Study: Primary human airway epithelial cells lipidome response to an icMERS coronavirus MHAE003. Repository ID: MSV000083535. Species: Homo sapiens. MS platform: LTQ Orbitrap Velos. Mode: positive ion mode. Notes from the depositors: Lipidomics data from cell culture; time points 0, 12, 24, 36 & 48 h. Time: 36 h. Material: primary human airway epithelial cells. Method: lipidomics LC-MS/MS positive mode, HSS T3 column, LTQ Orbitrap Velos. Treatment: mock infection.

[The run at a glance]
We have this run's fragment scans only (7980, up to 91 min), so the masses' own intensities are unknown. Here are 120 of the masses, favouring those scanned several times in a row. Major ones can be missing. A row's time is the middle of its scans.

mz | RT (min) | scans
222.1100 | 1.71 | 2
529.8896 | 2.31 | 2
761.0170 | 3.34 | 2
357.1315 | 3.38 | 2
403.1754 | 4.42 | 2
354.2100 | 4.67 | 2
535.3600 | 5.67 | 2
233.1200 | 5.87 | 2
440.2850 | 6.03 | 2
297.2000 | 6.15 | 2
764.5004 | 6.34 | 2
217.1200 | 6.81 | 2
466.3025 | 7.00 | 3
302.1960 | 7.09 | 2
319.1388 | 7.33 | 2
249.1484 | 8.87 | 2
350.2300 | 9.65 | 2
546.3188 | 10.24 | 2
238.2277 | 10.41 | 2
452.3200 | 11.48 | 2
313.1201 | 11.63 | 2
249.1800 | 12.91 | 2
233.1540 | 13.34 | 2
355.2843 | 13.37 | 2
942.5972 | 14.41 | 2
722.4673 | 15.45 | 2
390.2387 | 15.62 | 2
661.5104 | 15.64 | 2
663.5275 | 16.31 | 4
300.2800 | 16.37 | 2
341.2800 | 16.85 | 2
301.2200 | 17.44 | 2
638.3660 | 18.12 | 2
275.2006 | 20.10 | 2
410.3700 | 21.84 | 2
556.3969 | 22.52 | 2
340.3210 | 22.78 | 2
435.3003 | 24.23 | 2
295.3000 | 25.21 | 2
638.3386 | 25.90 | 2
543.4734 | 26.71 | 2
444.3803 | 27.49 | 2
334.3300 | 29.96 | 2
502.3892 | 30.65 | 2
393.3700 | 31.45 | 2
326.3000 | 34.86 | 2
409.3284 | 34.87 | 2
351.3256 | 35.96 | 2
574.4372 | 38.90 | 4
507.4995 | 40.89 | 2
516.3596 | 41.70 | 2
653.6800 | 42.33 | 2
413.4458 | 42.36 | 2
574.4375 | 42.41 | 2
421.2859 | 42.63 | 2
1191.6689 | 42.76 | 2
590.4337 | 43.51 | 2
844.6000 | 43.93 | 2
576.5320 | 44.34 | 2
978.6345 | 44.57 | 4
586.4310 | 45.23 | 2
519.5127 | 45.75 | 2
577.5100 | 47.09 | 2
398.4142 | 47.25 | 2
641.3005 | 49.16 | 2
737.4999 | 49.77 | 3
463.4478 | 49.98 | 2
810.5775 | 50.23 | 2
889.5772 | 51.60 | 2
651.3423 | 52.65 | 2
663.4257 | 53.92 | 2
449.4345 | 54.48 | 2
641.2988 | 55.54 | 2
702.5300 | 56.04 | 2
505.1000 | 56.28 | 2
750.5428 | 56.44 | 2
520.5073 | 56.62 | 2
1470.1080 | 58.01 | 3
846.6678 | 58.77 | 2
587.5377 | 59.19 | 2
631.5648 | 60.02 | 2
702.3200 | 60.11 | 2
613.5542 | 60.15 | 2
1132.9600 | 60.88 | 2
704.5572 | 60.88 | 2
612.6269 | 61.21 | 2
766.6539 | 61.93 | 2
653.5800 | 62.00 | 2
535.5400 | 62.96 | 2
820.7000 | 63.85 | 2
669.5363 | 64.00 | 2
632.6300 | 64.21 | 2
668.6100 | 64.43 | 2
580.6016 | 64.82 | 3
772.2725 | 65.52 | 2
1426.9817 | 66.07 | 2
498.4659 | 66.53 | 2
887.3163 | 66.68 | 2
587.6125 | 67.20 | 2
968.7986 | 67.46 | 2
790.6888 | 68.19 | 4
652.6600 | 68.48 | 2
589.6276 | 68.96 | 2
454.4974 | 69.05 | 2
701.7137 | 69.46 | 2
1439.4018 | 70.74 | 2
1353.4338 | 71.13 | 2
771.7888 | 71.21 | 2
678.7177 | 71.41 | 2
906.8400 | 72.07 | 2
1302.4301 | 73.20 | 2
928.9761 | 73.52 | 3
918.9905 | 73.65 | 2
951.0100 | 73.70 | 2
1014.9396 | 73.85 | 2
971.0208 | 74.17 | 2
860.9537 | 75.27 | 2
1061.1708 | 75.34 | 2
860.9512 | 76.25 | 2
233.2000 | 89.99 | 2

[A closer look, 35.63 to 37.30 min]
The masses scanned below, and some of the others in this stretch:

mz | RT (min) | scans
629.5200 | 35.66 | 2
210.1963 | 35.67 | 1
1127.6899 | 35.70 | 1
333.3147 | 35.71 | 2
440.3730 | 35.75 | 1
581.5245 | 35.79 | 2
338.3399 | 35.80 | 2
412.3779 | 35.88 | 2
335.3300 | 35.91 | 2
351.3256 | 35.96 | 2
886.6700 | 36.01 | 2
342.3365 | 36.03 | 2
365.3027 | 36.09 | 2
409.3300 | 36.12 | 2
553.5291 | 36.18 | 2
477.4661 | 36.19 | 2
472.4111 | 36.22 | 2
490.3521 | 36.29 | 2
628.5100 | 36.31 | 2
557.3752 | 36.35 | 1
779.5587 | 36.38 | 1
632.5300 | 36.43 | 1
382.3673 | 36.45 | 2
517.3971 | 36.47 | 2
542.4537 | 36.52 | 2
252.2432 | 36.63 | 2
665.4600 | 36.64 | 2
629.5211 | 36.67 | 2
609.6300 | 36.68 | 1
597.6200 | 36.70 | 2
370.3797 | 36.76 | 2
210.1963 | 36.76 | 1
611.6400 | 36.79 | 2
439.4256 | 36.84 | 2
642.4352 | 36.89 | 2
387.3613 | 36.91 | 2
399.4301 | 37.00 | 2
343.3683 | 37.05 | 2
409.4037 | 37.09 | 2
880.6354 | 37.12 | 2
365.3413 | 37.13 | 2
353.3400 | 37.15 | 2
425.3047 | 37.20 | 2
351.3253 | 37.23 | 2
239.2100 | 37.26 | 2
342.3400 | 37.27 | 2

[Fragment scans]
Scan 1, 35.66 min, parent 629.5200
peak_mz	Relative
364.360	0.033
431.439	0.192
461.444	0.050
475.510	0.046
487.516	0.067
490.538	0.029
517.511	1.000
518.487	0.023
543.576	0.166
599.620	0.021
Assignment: Likely inorganic or metal-containing ion. This scan alone may not settle the call.

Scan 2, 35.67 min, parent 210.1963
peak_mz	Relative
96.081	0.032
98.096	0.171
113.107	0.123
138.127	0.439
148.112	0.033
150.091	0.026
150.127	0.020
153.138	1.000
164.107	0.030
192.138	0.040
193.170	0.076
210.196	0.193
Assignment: Likely formula C12H23N3 ([M+H]+, ion C12H24N3+).
Annotated peaks:
- 98.096: C6H12N+ loss of C6H12N2
- 113.107: C6H13N2+ loss of C6H11N
- 138.127: C9H16N+ loss of C3H8N2
- 153.138: C9H17N2+ loss of C3H7N
- 193.170: C12H21N2+ loss of NH3
- 210.196: C12H24N3+ (precursor)

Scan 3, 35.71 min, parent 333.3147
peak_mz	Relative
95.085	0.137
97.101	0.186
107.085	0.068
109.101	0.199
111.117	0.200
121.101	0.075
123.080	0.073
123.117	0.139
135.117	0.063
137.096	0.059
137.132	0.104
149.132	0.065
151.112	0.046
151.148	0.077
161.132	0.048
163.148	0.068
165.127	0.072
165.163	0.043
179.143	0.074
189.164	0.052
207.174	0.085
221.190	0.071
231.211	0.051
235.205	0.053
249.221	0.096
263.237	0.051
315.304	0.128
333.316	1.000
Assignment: Composition C23H41O+; not identified further.
Annotated peaks:
- 95.085: C7H11+
- 97.101: C7H13+
- 107.085: C8H11+
- 109.101: C8H13+
- 111.117: C8H15+
- 121.101: C9H13+
- 123.080: C8H11O+
- 123.117: C9H15+
- 135.117: C10H15+ loss of C13H26O
- 137.096: C9H13O+ loss of C14H28
- 137.132: C10H17+ loss of C13H24O
- 149.132: C11H17+ loss of C12H24O
- 151.112: C10H15O+ loss of C13H26
- 151.148: C11H19+ loss of C12H22O
- 161.132: C12H17+ loss of C11H24O
- 163.148: C12H19+ loss of C11H22O
- 165.127: C11H17O+ loss of C12H24
- 165.163: C12H21+ loss of C11H20O
- 179.143: C12H19O+ loss of C11H22
- 189.164: C14H21+ loss of C9H20O
- 207.174: C14H23O+ loss of C9H18
- 221.190: C15H25O+ loss of C8H16
- 231.211: C17H27+ loss of C6H14O
- 235.205: C16H27O+ loss of C7H14
- 249.221: C17H29O+ loss of C6H12
- 263.237: C18H31O+ loss of C5H10
- 315.304: C23H39+ loss of H2O
- 333.316: C23H41O+ (precursor)

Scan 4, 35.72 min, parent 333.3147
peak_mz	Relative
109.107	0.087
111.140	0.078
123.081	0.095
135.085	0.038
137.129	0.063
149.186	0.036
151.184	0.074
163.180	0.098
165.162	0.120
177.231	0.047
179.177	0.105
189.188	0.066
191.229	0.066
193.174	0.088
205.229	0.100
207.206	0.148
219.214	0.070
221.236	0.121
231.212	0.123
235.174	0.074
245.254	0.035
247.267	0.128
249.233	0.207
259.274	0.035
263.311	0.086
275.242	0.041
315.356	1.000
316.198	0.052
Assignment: Composition C23H41O+; not identified further. This scan alone may not settle the call. Much of the strong signal is not assigned to this ion.

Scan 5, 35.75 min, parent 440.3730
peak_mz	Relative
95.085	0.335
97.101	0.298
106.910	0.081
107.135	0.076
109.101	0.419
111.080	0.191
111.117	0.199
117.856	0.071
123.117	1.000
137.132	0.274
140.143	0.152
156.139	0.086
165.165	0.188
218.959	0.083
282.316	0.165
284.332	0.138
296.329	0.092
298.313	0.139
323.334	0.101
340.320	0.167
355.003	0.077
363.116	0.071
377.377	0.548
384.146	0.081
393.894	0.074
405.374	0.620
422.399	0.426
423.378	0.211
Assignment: Best ion formula, uncertain: C26H50NO4+.
Annotated peaks:
- 95.085: C7H11+
- 97.101: C7H13+
- 109.101: C8H13+
- 111.080: C7H11O+
- 111.117: C8H15+
- 123.117: C9H15+
- 137.132: C10H17+
- 140.143: C9H18N+
- 156.139: C9H18NO+
- 282.316: C19H40N+ loss of C7H10O4
- 284.332: C19H42N+ loss of C7H8O4
- 340.320: C21H42NO2+ loss of C5H8O2

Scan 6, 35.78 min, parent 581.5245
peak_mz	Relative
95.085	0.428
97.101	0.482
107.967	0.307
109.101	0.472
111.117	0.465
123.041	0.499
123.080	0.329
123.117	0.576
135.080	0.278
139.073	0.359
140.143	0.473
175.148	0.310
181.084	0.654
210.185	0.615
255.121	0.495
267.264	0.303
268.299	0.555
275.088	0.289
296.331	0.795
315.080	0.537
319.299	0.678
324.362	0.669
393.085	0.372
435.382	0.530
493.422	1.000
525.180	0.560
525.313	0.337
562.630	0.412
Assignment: Fragments with one fitting formula: 140.143 C9H18N+, 123.117 C9H15+, 111.117 C8H15+, 109.101 C8H13+, 97.101 C7H13+, 95.085 C7H11+. No formula scored well. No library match.

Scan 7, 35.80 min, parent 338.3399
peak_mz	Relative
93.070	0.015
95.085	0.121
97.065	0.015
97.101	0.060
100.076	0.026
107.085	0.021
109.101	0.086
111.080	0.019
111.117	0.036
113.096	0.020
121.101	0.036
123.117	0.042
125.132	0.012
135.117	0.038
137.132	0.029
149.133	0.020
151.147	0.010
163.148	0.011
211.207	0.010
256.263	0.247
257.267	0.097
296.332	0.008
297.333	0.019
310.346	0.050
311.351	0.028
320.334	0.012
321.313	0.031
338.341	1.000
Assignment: Likely formula C22H43NO ([M+H]+, ion C22H44NO+).
Annotated peaks:
- 93.070: C7H9+
- 95.085: C7H11+
- 97.065: C6H9O+
- 97.101: C7H13+
- 100.076: C5H10NO+
- 107.085: C8H11+
- 109.101: C8H13+
- 111.080: C7H11O+
- 111.117: C8H15+
- 113.096: C7H13O+
- 121.101: C9H13+
- 123.117: C9H15+
- 125.132: C9H17+
- 135.117: C10H15+
- 137.132: C10H17+
- 149.133: C11H17+
- 151.147: C11H19+ loss of C11H25NO
- 163.148: C12H19+
- 211.207: C14H27O+ loss of C8H17N
- 256.263: C16H34NO+ loss of C6H10
- 310.346: C21H44N+ loss of CO
- 321.313: C22H41O+ loss of NH3
- 338.341: C22H44NO+ (precursor)

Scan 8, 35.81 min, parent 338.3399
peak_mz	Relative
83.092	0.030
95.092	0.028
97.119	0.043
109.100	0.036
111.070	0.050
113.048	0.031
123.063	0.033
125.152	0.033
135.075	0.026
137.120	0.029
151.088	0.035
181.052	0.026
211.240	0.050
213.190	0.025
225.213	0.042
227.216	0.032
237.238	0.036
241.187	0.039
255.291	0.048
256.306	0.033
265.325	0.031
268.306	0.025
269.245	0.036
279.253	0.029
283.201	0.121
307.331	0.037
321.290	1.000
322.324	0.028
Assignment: Composition C22H44NO+; not identified further. This scan alone may not settle the call. Much of the strong signal is not assigned to this ion.

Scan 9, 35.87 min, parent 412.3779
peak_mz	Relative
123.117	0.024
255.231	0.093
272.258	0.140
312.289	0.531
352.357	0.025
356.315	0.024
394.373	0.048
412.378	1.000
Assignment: Likely formula C25H49NO3 ([M+H]+, ion C25H50NO3+). Class: Fatty Acyls.
Structure candidates for C25H49NO3 [M+H]+, most likely first:
- CCCCCCCCCCCCCC(=O)OCCN1C(C)(C)CC(O)CC1(C)C (in silico), p=0.18
- other, p=0.82
Annotated peaks:
- 123.117: C9H15+
- 255.231: C16H31O2+ loss of C9H19NO
- 272.258: C16H34NO2+ loss of C9H16O
- 312.289: C19H38NO2+ loss of C6H12O
- 352.357: C23H46NO+ loss of C2H4O2
- 356.315: C21H42NO3+ loss of C4H8
- 412.378: C25H50NO3+ (precursor)

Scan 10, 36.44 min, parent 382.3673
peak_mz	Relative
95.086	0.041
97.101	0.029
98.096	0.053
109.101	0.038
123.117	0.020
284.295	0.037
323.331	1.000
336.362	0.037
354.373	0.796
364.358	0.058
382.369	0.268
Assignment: Likely formula C24H47NO2 ([M+H]+, ion C24H48NO2+).
Annotated peaks:
- 95.086: C7H11+
- 98.096: C6H12N+
- 323.331: C22H43O+ loss of C2H5NO
- 354.373: C23H48NO+ loss of CO
- 364.358: C24H46NO+ loss of H2O
- 382.369: C24H48NO2+ (precursor)

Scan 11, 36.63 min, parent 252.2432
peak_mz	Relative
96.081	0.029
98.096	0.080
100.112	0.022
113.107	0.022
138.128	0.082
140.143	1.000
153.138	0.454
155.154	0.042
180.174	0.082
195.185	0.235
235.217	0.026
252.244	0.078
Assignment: Likely formula C15H29N3 ([M+H]+, ion C15H30N3+).
Annotated peaks:
- 98.096: C6H12N+ loss of C9H18N2
- 138.128: C9H16N+ loss of C6H14N2
- 140.143: C9H18N+ loss of C6H12N2
- 153.138: C9H17N2+ loss of C6H13N
- 155.154: C9H19N2+ loss of C6H11N
- 180.174: C12H22N+ loss of C3H8N2
- 195.185: C12H23N2+ loss of C3H7N
- 252.244: C15H30N3+ (precursor)

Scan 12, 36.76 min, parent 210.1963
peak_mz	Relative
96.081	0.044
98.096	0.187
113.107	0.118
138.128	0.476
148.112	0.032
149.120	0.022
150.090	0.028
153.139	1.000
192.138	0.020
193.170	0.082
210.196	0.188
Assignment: Likely formula C12H23N3 ([M+H]+, ion C12H24N3+).
Annotated peaks:
- 96.081: C6H10N+ loss of C6H14N2
- 98.096: C6H12N+ loss of C6H12N2
- 113.107: C6H13N2+ loss of C6H11N
- 138.128: C9H16N+ loss of C3H8N2
- 153.139: C9H17N2+ loss of C3H7N
- 193.170: C12H21N2+ loss of NH3
- 210.196: C12H24N3+ (precursor)

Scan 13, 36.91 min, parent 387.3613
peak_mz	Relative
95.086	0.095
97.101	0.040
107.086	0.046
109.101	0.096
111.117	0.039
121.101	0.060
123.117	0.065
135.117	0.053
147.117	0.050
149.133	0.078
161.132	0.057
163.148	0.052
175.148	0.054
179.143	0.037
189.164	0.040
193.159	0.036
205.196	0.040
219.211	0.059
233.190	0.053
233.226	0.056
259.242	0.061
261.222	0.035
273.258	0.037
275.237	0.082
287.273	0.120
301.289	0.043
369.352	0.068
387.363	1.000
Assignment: Composition C27H47O+; not identified further. Class: Steroids and steroid derivatives.
Annotated peaks:
- 95.086: C7H11+
- 97.101: C7H13+
- 107.086: C8H11+
- 109.101: C8H13+
- 111.117: C8H15+
- 121.101: C9H13+
- 123.117: C9H15+
- 135.117: C10H15+
- 147.117: C11H15+
- 149.133: C11H17+
- 161.132: C12H17+
- 163.148: C12H19+
- 175.148: C13H19+
- 179.143: C12H19O+
- 189.164: C14H21+ loss of C13H26O
- 193.159: C13H21O+ loss of C14H26
- 205.196: C15H25+ loss of C12H22O
- 219.211: C16H27+ loss of C11H20O
- 233.190: C16H25O+ loss of C11H22
- 233.226: C17H29+ loss of C10H18O
- 259.242: C19H31+ loss of C8H16O
- 261.222: C18H29O+ loss of C9H18
- 273.258: C20H33+ loss of C7H14O
- 275.237: C19H31O+ loss of C8H16
- 287.273: C21H35+ loss of C6H12O
- 301.289: C22H37+ loss of C5H10O
- 369.352: C27H45+ loss of H2O
- 387.363: C27H47O+ (precursor)

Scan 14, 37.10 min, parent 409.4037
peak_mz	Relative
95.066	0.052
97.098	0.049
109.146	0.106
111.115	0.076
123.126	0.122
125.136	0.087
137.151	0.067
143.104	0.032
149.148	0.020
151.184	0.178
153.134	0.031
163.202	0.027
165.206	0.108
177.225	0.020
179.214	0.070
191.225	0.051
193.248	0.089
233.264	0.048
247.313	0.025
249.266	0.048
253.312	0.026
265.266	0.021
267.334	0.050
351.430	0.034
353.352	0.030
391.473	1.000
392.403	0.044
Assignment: Composition C27H53O2+; not identified further. This scan alone may not settle the call. Much of the strong signal is not assigned to this ion.

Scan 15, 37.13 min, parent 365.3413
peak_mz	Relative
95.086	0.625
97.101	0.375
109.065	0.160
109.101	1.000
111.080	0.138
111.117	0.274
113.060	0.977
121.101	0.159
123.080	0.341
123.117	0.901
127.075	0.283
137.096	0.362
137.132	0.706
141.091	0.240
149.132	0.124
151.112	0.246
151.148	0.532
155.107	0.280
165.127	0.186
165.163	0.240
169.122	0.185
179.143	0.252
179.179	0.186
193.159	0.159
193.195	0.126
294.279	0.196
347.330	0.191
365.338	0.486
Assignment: Composition C24H45O2+; not identified further.
Annotated peaks:
- 95.086: C7H11+
- 97.101: C7H13+
- 109.065: C7H9O+
- 109.101: C8H13+
- 111.080: C7H11O+
- 111.117: C8H15+
- 113.060: C6H9O2+
- 121.101: C9H13+
- 123.080: C8H11O+
- 123.117: C9H15+
- 127.075: C7H11O2+
- 137.096: C9H13O+
- 137.132: C10H17+
- 141.091: C8H13O2+
- 149.132: C11H17+
- 151.112: C10H15O+
- 151.148: C11H19+
- 155.107: C9H15O2+
- 165.127: C11H17O+
- 165.163: C12H21+
- 169.122: C10H17O2+ loss of C14H28
- 179.143: C12H19O+ loss of C12H26O
- 179.179: C13H23+ loss of C11H22O2
- 193.159: C13H21O+ loss of C11H24O
- 193.195: C14H25+ loss of C10H20O2
- 347.330: C24H43O+ loss of H2O
- 365.338: C24H45O2+ (precursor)

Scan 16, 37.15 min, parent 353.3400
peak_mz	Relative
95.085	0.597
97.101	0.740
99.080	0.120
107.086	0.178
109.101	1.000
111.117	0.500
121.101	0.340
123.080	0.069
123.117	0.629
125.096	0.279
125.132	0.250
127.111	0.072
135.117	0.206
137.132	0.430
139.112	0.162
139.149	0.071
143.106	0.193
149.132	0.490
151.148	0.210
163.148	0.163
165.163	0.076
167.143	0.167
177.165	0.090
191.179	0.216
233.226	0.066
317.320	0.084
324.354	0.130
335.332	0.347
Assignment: Likely formula C23H44O2 ([M+H]+, ion C23H45O2+).
Annotated peaks:
- 95.085: C7H11+
- 97.101: C7H13+
- 99.080: C6H11O+
- 107.086: C8H11+
- 109.101: C8H13+
- 111.117: C8H15+
- 121.101: C9H13+
- 123.080: C8H11O+
- 123.117: C9H15+
- 125.096: C8H13O+
- 125.132: C9H17+
- 127.111: C8H15O+
- 135.117: C10H15+
- 137.132: C10H17+
- 139.112: C9H15O+
- 139.149: C10H19+
- 143.106: C8H15O2+
- 149.132: C11H17+
- 151.148: C11H19+
- 163.148: C12H19+
- 165.163: C12H21+ loss of C11H24O2
- 167.143: C11H19O+ loss of C12H26O
- 191.179: C14H23+
- 317.320: C23H41+ loss of 2 H2O
- 335.332: C23H43O+ loss of H2O

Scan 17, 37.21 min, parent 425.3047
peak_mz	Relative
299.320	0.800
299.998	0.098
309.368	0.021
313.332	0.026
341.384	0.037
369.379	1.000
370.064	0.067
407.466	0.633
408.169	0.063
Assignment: Composition C28H41O3+; not identified further. This scan alone may not settle the call. Much of the strong signal is not assigned to this ion.

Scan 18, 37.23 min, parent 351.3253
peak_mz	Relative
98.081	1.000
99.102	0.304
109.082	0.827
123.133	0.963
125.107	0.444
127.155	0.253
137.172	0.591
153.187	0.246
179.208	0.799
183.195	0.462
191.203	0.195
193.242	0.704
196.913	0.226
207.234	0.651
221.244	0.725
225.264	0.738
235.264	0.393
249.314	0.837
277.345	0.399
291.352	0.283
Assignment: Best ion formula, uncertain: C23H43O2+. This scan alone may not settle the call. Much of the strong signal is not assigned to this ion.

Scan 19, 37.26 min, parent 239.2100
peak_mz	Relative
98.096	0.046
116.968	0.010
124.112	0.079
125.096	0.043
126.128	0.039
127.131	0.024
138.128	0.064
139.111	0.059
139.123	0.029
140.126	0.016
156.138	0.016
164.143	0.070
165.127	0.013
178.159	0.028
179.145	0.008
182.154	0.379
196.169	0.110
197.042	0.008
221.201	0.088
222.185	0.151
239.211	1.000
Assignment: Composition C14H27N2O+; not identified further.
Annotated peaks:
- 98.096: C6H12N+ loss of C8H15NO
- 124.112: C8H14N+ loss of C6H13NO
- 125.096: C8H13O+ loss of C6H14N2
- 126.128: C8H16N+ loss of C6H11NO
- 138.128: C9H16N+ loss of C5H11NO
- 139.111: C9H15O+ loss of C5H12N2
- 139.123: C8H15N2+ loss of C6H12O
- 156.138: C9H18NO+ loss of C5H9N
- 164.143: C11H18N+ loss of C3H9NO
- 178.159: C12H20N+ loss of C2H7NO
- 182.154: C11H20NO+ loss of C3H7N
- 196.169: C12H22NO+ loss of C2H5N
- 221.201: C14H25N2+ loss of H2O
- 222.185: C14H24NO+ loss of NH3
- 239.211: C14H27N2O+ (precursor)

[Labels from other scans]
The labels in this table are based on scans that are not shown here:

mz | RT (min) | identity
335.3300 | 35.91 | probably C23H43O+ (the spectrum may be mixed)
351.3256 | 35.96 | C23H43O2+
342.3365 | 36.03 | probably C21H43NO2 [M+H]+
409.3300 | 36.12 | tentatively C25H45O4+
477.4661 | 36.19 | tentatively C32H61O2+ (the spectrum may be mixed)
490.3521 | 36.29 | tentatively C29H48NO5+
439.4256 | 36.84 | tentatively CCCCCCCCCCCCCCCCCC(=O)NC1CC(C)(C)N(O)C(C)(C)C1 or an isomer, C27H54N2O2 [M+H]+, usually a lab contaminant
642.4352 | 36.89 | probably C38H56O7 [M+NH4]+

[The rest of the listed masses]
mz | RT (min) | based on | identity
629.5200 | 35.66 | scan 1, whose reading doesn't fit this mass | unknown
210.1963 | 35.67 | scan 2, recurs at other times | probably C12H23N3 [M+H]+ (perhaps background, or a peak's tail)
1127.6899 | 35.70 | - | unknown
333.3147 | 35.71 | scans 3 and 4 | C23H41O+
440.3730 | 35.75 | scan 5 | tentatively C26H50NO4+
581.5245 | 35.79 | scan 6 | unknown
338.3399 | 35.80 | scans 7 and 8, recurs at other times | probably C22H43NO [M+H]+ (perhaps background, or a peak's tail)
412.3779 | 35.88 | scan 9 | probably C25H49NO3 [M+H]+
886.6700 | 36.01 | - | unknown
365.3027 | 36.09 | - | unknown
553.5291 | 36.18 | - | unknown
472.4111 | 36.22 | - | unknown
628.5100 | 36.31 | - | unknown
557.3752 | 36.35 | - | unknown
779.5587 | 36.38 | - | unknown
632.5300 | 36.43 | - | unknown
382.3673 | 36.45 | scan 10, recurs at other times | probably C24H47NO2 [M+H]+ (perhaps background, or a peak's tail)
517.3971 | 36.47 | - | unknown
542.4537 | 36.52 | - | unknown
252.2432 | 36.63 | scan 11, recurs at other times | probably C15H29N3 [M+H]+ (perhaps background, or a peak's tail)
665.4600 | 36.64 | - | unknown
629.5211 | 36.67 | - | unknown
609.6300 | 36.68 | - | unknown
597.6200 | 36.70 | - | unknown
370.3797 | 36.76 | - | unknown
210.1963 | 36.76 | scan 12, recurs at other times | probably C12H23N3 [M+H]+ (perhaps background, or a peak's tail)
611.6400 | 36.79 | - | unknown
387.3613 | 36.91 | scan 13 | C27H47O+
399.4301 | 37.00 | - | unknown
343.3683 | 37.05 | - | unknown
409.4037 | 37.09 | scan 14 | probably C27H53O2+ (the spectrum may be mixed)
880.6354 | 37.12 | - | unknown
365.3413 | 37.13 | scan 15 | C24H45O2+
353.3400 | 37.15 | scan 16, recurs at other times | probably C23H44O2 [M+H]+ (perhaps background, or a peak's tail)
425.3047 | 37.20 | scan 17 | probably C28H41O3+ (the spectrum may be mixed)
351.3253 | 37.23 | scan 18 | tentatively C23H43O2+ (the spectrum may be mixed)
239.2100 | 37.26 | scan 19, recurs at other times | C14H27N2O+ (perhaps background, or a peak's tail)
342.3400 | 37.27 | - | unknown